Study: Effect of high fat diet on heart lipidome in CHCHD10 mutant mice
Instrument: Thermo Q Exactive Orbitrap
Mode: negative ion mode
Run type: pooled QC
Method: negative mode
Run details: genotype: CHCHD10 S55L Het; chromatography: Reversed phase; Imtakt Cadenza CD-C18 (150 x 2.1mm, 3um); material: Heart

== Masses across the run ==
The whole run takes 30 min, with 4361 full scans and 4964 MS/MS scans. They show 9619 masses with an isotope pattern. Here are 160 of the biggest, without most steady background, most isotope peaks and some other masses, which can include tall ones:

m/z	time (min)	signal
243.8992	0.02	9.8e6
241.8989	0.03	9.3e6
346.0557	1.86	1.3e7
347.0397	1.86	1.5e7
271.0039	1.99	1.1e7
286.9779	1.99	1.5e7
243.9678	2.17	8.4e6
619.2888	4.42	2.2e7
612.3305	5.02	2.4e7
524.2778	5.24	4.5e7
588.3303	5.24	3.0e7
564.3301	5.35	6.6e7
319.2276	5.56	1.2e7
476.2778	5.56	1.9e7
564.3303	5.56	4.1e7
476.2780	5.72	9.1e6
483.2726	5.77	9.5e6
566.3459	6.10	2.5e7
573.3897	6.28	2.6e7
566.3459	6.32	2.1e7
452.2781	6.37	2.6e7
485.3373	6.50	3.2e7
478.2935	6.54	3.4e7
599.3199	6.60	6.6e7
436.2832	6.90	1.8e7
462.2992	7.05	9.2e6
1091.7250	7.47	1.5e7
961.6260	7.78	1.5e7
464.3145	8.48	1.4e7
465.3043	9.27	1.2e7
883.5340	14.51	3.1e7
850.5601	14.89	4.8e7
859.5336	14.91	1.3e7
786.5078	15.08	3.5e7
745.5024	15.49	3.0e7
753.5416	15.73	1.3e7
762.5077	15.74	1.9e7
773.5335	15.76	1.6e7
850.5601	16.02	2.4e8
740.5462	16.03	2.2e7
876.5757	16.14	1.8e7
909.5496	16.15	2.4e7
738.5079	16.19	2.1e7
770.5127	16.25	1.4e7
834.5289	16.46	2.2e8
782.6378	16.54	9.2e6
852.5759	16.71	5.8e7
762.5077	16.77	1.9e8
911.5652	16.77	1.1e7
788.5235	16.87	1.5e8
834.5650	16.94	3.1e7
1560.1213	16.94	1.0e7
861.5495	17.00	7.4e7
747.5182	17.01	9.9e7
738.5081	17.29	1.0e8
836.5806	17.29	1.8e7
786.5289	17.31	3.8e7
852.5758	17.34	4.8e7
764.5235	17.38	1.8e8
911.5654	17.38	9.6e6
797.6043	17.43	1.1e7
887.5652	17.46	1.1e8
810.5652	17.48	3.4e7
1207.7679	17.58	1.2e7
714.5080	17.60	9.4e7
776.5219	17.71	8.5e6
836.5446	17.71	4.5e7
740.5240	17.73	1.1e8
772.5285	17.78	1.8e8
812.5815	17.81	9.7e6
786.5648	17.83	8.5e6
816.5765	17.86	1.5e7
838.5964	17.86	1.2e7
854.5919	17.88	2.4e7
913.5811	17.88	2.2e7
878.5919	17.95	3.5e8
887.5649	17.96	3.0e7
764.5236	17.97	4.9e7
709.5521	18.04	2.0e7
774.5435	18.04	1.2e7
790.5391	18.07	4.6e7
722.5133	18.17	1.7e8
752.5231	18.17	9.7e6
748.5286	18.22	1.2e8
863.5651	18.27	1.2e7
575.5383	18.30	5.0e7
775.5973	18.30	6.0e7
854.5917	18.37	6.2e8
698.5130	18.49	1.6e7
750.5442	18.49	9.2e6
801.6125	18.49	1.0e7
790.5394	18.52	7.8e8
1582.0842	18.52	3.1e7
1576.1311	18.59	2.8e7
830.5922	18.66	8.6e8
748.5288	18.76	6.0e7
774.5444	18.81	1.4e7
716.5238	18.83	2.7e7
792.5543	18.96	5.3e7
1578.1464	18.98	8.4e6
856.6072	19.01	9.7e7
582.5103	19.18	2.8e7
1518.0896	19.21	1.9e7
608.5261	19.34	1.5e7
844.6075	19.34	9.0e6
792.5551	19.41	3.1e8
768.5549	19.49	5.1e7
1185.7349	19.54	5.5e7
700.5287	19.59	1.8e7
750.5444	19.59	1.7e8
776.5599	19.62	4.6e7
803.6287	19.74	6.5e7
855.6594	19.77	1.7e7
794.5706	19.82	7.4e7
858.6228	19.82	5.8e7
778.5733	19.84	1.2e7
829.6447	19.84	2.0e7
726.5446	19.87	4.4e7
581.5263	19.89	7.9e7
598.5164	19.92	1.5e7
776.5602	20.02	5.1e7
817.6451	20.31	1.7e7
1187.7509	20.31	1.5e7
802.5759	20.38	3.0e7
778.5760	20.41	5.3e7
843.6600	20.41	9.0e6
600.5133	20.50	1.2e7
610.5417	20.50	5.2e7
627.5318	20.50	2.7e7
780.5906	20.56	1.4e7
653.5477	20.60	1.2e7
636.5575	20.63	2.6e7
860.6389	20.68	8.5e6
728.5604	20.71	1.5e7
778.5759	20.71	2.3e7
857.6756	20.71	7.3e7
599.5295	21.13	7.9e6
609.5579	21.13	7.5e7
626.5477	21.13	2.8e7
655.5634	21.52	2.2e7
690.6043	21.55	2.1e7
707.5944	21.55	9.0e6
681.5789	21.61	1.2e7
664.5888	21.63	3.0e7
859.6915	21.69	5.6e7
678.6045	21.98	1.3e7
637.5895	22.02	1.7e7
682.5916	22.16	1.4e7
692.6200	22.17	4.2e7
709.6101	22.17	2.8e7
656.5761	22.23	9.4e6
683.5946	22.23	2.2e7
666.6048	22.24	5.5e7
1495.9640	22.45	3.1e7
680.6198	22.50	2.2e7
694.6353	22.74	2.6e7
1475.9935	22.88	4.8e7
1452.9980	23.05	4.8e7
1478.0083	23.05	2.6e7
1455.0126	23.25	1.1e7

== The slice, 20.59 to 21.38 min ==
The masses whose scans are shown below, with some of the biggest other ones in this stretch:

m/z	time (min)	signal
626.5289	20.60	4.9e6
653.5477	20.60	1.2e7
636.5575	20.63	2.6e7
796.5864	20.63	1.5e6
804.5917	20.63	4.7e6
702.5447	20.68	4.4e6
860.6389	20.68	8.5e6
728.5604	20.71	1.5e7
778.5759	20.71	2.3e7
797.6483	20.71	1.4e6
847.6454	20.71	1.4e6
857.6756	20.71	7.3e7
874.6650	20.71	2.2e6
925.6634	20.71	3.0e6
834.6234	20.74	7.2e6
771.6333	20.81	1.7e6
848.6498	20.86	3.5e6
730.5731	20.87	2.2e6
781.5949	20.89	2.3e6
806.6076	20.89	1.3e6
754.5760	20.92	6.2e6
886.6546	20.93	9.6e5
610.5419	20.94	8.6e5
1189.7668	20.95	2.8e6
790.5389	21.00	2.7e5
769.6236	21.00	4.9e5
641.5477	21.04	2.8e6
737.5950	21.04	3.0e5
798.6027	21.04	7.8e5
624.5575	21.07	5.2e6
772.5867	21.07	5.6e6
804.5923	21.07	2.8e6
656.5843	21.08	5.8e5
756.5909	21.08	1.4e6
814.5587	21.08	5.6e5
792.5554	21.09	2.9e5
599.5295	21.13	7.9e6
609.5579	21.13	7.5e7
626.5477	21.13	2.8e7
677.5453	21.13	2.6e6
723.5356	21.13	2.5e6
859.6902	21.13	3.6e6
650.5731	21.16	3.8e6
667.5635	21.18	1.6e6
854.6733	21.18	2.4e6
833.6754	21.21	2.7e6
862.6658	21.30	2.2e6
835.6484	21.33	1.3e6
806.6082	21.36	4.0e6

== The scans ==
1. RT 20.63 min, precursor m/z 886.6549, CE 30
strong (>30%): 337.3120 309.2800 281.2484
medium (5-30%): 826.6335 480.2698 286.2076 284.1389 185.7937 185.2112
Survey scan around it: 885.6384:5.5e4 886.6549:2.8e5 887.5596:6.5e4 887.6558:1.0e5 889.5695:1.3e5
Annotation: phosphatidylcholine; PC 40:2; C48H92NO8P; [M+HCOO]-.
Peak assignments:
  281.2484 C18H33O2-
  309.2800 C20H37O2-
  337.3120 C22H41O2-
  826.6335 C47H89NO8P-

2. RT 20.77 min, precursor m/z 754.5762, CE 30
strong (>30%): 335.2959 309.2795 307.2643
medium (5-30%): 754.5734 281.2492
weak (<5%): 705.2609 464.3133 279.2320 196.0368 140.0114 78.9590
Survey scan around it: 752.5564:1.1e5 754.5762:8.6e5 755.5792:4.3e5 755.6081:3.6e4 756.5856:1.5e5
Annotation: C43H81NO7P-; most likely C43H82NO7P as [M-H]-. No structure assigned. (p = 0.97). Class: Glycerophospholipids.
Peak assignments:
  78.9590 O3P-
  140.0114 C2H7NO4P-
  279.2320 C18H31O2-
  281.2492 C18H33O2-
  307.2643 C20H35O2-
  309.2795 C20H37O2-
  335.2959 C22H39O2-
  464.3133 C23H47NO6P-
  754.5734 C43H81NO7P- precursor

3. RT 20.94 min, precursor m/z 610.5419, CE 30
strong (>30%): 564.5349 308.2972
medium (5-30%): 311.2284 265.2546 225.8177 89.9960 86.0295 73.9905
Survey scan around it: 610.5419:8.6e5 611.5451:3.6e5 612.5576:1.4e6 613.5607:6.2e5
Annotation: The ion is C37H72NO5-. (p = 1.00). Class: Sphingolipids.
Peak assignments:
  265.2546 C18H33O-
  564.5349 C36H70NO3-

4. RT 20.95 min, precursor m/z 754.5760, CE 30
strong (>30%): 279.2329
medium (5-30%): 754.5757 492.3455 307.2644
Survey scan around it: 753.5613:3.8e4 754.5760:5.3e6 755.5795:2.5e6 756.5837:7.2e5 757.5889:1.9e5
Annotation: Lipid PE O-38:3 (C43H82NO7P, [M-H]-); chains and positions are not fixed. (p = 0.90).
Peak assignments:
  279.2329 C18H31O2-
  307.2644 C20H35O2-
  492.3455 C25H51NO6P-
  754.5757 C43H81NO7P- precursor

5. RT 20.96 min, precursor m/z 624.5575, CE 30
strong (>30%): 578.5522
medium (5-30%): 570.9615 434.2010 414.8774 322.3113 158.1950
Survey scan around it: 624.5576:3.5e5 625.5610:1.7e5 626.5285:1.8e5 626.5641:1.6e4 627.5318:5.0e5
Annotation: The ion is C38H74NO5-. (p = 0.95). Class: Sphingolipids.
Peak assignments:
  322.3113 C21H40NO-
  578.5522 C37H72NO3-

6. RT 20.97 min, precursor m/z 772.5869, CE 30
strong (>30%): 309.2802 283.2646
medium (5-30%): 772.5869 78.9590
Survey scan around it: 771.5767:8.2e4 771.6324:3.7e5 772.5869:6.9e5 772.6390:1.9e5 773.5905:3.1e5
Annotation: Lipid: PE 18:0_20:1 (C43H84NO8P, [M-H]-).
Peak assignments:
  78.9590 O3P-
  283.2646 C18H35O2-
  309.2802 C20H37O2-
  772.5869 C43H83NO8P- precursor

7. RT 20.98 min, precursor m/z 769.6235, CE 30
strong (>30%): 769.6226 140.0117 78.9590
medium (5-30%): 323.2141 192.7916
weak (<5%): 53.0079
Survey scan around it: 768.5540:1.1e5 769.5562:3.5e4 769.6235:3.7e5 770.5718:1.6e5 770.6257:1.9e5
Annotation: C44H86N2O6P-; most likely C44H87N2O6P as [M-H]-. No structure assigned. (p = 0.82). Class: Organic phosphoric acids and derivatives.
Peak assignments:
  78.9590 O3P-
  140.0117 C2H7NO4P-
  769.6226 C44H86N2O6P- precursor

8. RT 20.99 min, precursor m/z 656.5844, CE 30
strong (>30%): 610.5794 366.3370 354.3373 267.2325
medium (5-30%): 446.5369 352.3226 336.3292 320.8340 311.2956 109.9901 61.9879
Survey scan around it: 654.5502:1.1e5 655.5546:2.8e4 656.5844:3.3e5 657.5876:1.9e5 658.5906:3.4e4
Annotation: The ion is C39H78NO6-. (p = 1.00). Class: Sphingolipids.
Peak assignments:
  267.2325 C17H31O2-
  311.2956 C20H39O2-
  352.3226 C22H42NO2-
  354.3373 C22H44NO2-
  366.3370 C23H44NO2-
  610.5794 C38H76NO4-

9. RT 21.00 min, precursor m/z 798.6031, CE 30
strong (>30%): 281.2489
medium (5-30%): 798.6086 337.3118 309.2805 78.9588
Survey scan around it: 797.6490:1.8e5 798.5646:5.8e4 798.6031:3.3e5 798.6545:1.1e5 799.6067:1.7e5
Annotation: phosphatidylethanolamine; PE 40:2; C45H86NO8P; [M-H]-.
Peak assignments:
  78.9588 O3P-
  281.2489 C18H33O2-
  309.2805 C20H37O2-
  337.3118 C22H41O2-
  798.6086 C45H85NO8P- precursor

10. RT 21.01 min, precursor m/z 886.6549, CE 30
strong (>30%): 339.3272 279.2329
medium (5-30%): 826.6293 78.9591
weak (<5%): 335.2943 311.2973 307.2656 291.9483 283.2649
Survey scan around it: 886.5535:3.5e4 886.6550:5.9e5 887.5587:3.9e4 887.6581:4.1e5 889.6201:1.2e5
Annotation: The fragments point to phosphatidylcholine: PC 18:2_22:0, C48H92NO8P, [M+HCOO]-.
Peak assignments:
  78.9591 O3P-
  279.2329 C18H31O2-
  283.2649 C18H35O2-
  339.3272 C22H43O2-

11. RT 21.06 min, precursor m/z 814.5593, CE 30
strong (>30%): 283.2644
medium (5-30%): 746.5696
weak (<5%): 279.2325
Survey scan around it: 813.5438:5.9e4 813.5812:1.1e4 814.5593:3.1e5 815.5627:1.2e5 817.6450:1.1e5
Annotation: Tentative composition C44H81NO10P-. (p = 0.81). Class: Glycerophospholipids.
Peak assignments:
  279.2325 C18H31O2-
  283.2644 C18H35O2-

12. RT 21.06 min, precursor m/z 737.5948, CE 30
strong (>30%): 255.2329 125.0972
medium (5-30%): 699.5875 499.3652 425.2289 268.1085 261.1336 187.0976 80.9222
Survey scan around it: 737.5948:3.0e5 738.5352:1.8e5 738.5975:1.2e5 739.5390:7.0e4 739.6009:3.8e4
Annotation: Tentative composition C44H81O8-.
Peak assignments:
  125.0972 C8H13O-
  187.0976 C9H15O4-
  255.2329 C16H31O2-
  261.1336 C12H21O6-
  499.3652 C28H51O7-

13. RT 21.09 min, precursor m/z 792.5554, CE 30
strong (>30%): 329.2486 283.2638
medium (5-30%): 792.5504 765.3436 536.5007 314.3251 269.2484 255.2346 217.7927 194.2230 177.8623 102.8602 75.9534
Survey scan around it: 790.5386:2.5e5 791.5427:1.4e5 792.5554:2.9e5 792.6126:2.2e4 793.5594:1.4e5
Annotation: C45H79NO8P-; most likely C45H80NO8P as [M-H]-. No structure assigned. (p = 1.00). Class: Glycerophospholipids.
Peak assignments:
  269.2484 C17H33O2-
  283.2638 C18H35O2-
  329.2486 C22H33O2-
  792.5504 C45H79NO8P- precursor

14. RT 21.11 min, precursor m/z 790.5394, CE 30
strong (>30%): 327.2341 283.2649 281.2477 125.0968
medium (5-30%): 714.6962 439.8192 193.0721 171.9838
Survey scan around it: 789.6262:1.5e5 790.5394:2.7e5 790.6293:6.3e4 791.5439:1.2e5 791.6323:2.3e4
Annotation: C45H77NO8P-; most likely C45H78NO8P as [M-H]-. No structure assigned. (p = 0.95). Class: Glycerophospholipids.
Peak assignments:
  125.0968 C8H13O-
  281.2477 C18H33O2-
  283.2649 C18H35O2-

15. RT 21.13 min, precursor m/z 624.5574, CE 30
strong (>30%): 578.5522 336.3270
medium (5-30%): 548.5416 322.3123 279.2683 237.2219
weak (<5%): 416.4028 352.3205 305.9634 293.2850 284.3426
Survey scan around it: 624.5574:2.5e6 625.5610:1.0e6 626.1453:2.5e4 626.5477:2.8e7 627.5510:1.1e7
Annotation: The ion is C38H74NO5-. (p = 1.00). Class: Sphingolipids.
Peak assignments:
  237.2219 C16H29O-
  293.2850 C20H37O-
  322.3123 C21H40NO-
  336.3270 C22H42NO-
  548.5416 C36H70NO2-
  578.5522 C37H72NO3-

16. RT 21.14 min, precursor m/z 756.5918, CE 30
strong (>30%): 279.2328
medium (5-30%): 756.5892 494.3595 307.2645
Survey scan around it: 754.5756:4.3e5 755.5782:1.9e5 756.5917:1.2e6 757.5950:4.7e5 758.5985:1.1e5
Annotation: C43H83NO7P-; most likely C43H84NO7P as [M-H]-. No structure assigned. (p = 0.98). Class: Glycerophospholipids.
Peak assignments:
  279.2328 C18H31O2-
  307.2645 C20H35O2-
  756.5892 C43H83NO7P- precursor

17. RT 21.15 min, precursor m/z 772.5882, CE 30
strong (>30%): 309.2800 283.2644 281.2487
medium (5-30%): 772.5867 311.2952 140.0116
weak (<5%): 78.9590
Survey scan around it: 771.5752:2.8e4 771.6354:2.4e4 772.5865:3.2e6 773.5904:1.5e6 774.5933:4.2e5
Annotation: Fragments are those of a phosphatidylethanolamine. Mass fits PE 38:1, C43H84NO8P, as [M-H]-. Sum composition; the individual chains are not resolved.
Peak assignments:
  78.9590 O3P-
  140.0116 C2H7NO4P-
  281.2487 C18H33O2-
  283.2644 C18H35O2-
  309.2800 C20H37O2-
  311.2952 C20H39O2-
  772.5867 C43H83NO8P- precursor

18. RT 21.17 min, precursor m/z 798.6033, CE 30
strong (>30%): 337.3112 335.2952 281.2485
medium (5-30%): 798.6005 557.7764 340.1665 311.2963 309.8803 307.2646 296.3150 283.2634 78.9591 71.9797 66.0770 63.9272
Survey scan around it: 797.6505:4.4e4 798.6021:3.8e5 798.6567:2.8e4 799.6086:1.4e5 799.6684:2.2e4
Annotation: C45H85NO8P-; most likely C45H86NO8P as [M-H]-. No structure assigned. (p = 0.94). Class: Glycerophospholipids.
Peak assignments:
  78.9591 O3P-
  281.2485 C18H33O2-
  283.2634 C18H35O2-
  307.2646 C20H35O2-
  311.2963 C20H39O2-
  335.2952 C22H39O2-
  337.3112 C22H41O2-
  798.6005 C45H85NO8P- precursor

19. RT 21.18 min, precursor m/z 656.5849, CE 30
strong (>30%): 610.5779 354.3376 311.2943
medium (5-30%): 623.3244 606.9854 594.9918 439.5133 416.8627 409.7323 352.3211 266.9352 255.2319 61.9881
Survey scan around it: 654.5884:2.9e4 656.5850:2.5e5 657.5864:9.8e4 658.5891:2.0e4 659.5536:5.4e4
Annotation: The ion is C39H78NO6-. (p = 0.98). Class: Sphingolipids.
Peak assignments:
  352.3211 C22H42NO2-
  354.3376 C22H44NO2-
  610.5779 C38H76NO4-

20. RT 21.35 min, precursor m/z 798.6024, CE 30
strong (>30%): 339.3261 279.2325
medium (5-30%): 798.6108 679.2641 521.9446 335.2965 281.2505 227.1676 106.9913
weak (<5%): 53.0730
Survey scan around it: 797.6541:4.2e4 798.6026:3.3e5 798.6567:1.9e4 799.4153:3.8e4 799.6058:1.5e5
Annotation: C45H85NO8P-; most likely C45H86NO8P as [M-H]-. No structure assigned. (p = 0.98). Class: Glycerophospholipids.
Peak assignments:
  106.9913 C2H4O3P-
  279.2325 C18H31O2-
  335.2965 C22H39O2-
  339.3261 C22H43O2-
  798.6108 C45H85NO8P- precursor

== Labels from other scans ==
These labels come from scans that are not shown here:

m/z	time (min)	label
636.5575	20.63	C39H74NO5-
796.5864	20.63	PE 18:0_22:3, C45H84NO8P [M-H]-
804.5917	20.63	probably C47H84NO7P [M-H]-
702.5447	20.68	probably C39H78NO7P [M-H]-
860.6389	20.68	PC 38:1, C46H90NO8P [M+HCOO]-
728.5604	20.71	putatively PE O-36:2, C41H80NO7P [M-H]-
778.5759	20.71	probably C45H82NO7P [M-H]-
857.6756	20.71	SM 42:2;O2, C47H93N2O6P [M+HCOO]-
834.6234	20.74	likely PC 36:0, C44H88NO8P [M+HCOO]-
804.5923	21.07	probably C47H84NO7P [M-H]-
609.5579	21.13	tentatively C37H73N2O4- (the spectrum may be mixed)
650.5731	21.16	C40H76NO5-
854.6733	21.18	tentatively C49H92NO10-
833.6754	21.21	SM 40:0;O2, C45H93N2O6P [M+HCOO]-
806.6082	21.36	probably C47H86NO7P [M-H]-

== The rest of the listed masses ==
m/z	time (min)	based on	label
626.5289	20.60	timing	probably [M+Cl]- of the molecule that gives 636.5575 (C38H73NO3)
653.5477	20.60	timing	probably [M+NO3]- of the molecule that gives 636.5575 (C38H73NO3)
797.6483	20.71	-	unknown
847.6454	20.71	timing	probably [M+Cl]- of the molecule that gives 857.6756 (SM 42:2;O2)
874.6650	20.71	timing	probably [M+NO3]- of the molecule that gives 857.6756 (SM 42:2;O2)
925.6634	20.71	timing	probably [M+HCOO+HCOONa]- of the molecule that gives 857.6756 (SM 42:2;O2)
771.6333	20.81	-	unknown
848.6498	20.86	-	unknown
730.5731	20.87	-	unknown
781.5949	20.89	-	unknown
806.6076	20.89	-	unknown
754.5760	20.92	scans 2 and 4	PE O-38:3, C43H82NO7P [M-H]-
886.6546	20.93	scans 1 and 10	PC 40:2, C48H92NO8P [M+HCOO]-
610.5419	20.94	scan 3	C37H72NO5-
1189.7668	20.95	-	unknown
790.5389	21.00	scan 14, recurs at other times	probably C45H78NO8P [M-H]- (perhaps background, or a peak's tail)
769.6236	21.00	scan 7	probably C44H87N2O6P [M-H]-
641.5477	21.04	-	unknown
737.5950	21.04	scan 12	tentatively C44H81O8-
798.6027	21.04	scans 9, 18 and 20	PE 40:2, C45H86NO8P [M-H]-
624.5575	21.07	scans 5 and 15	C38H74NO5-
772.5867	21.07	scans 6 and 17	PE 18:0_20:1, C43H84NO8P [M-H]-
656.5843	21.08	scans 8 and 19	C39H78NO6-
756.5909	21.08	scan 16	probably C43H84NO7P [M-H]-
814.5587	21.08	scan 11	tentatively C44H81NO10P-
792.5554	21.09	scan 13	probably C45H80NO8P [M-H]-
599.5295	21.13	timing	probably [M+Cl]- of the molecule that gives 609.5579 (tentatively C36H72N2O2)
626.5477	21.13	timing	probably [M+NO3]- of the molecule that gives 609.5579 (tentatively C36H72N2O2)
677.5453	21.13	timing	probably [M+HCOO+HCOONa]- of the molecule that gives 609.5579 (tentatively C36H72N2O2)
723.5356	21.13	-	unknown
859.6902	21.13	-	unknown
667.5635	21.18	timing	probably [M+NO3]- of the molecule that gives 650.5731 (C39H75NO3)
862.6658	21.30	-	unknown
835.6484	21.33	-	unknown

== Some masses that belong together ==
- At 20.63 min, 3 masses probably come from one molecule, C38H73NO3: 636.5575 [M+HCOO]-, 626.5289 [M+Cl]- and 653.5477 [M+NO3]-.
- At 20.71 min, 4 masses probably come from one molecule, SM 42:2;O2 (C47H93N2O6P): 857.6756 [M+HCOO]-, 847.6454 [M+Cl]-, 874.6650 [M+NO3]- and 925.6634 [M+HCOO+HCOONa]-.
- At 21.13 min, 4 masses probably come from one molecule, C36H72N2O2: 609.5579 [M+HCOO]-, 599.5295 [M+Cl]-, 626.5477 [M+NO3]- and 677.5453 [M+HCOO+HCOONa]-.
- At 21.16 min, 2 masses probably come from one molecule, C39H75NO3: 650.5731 [M+HCOO]- and 667.5635 [M+NO3]-.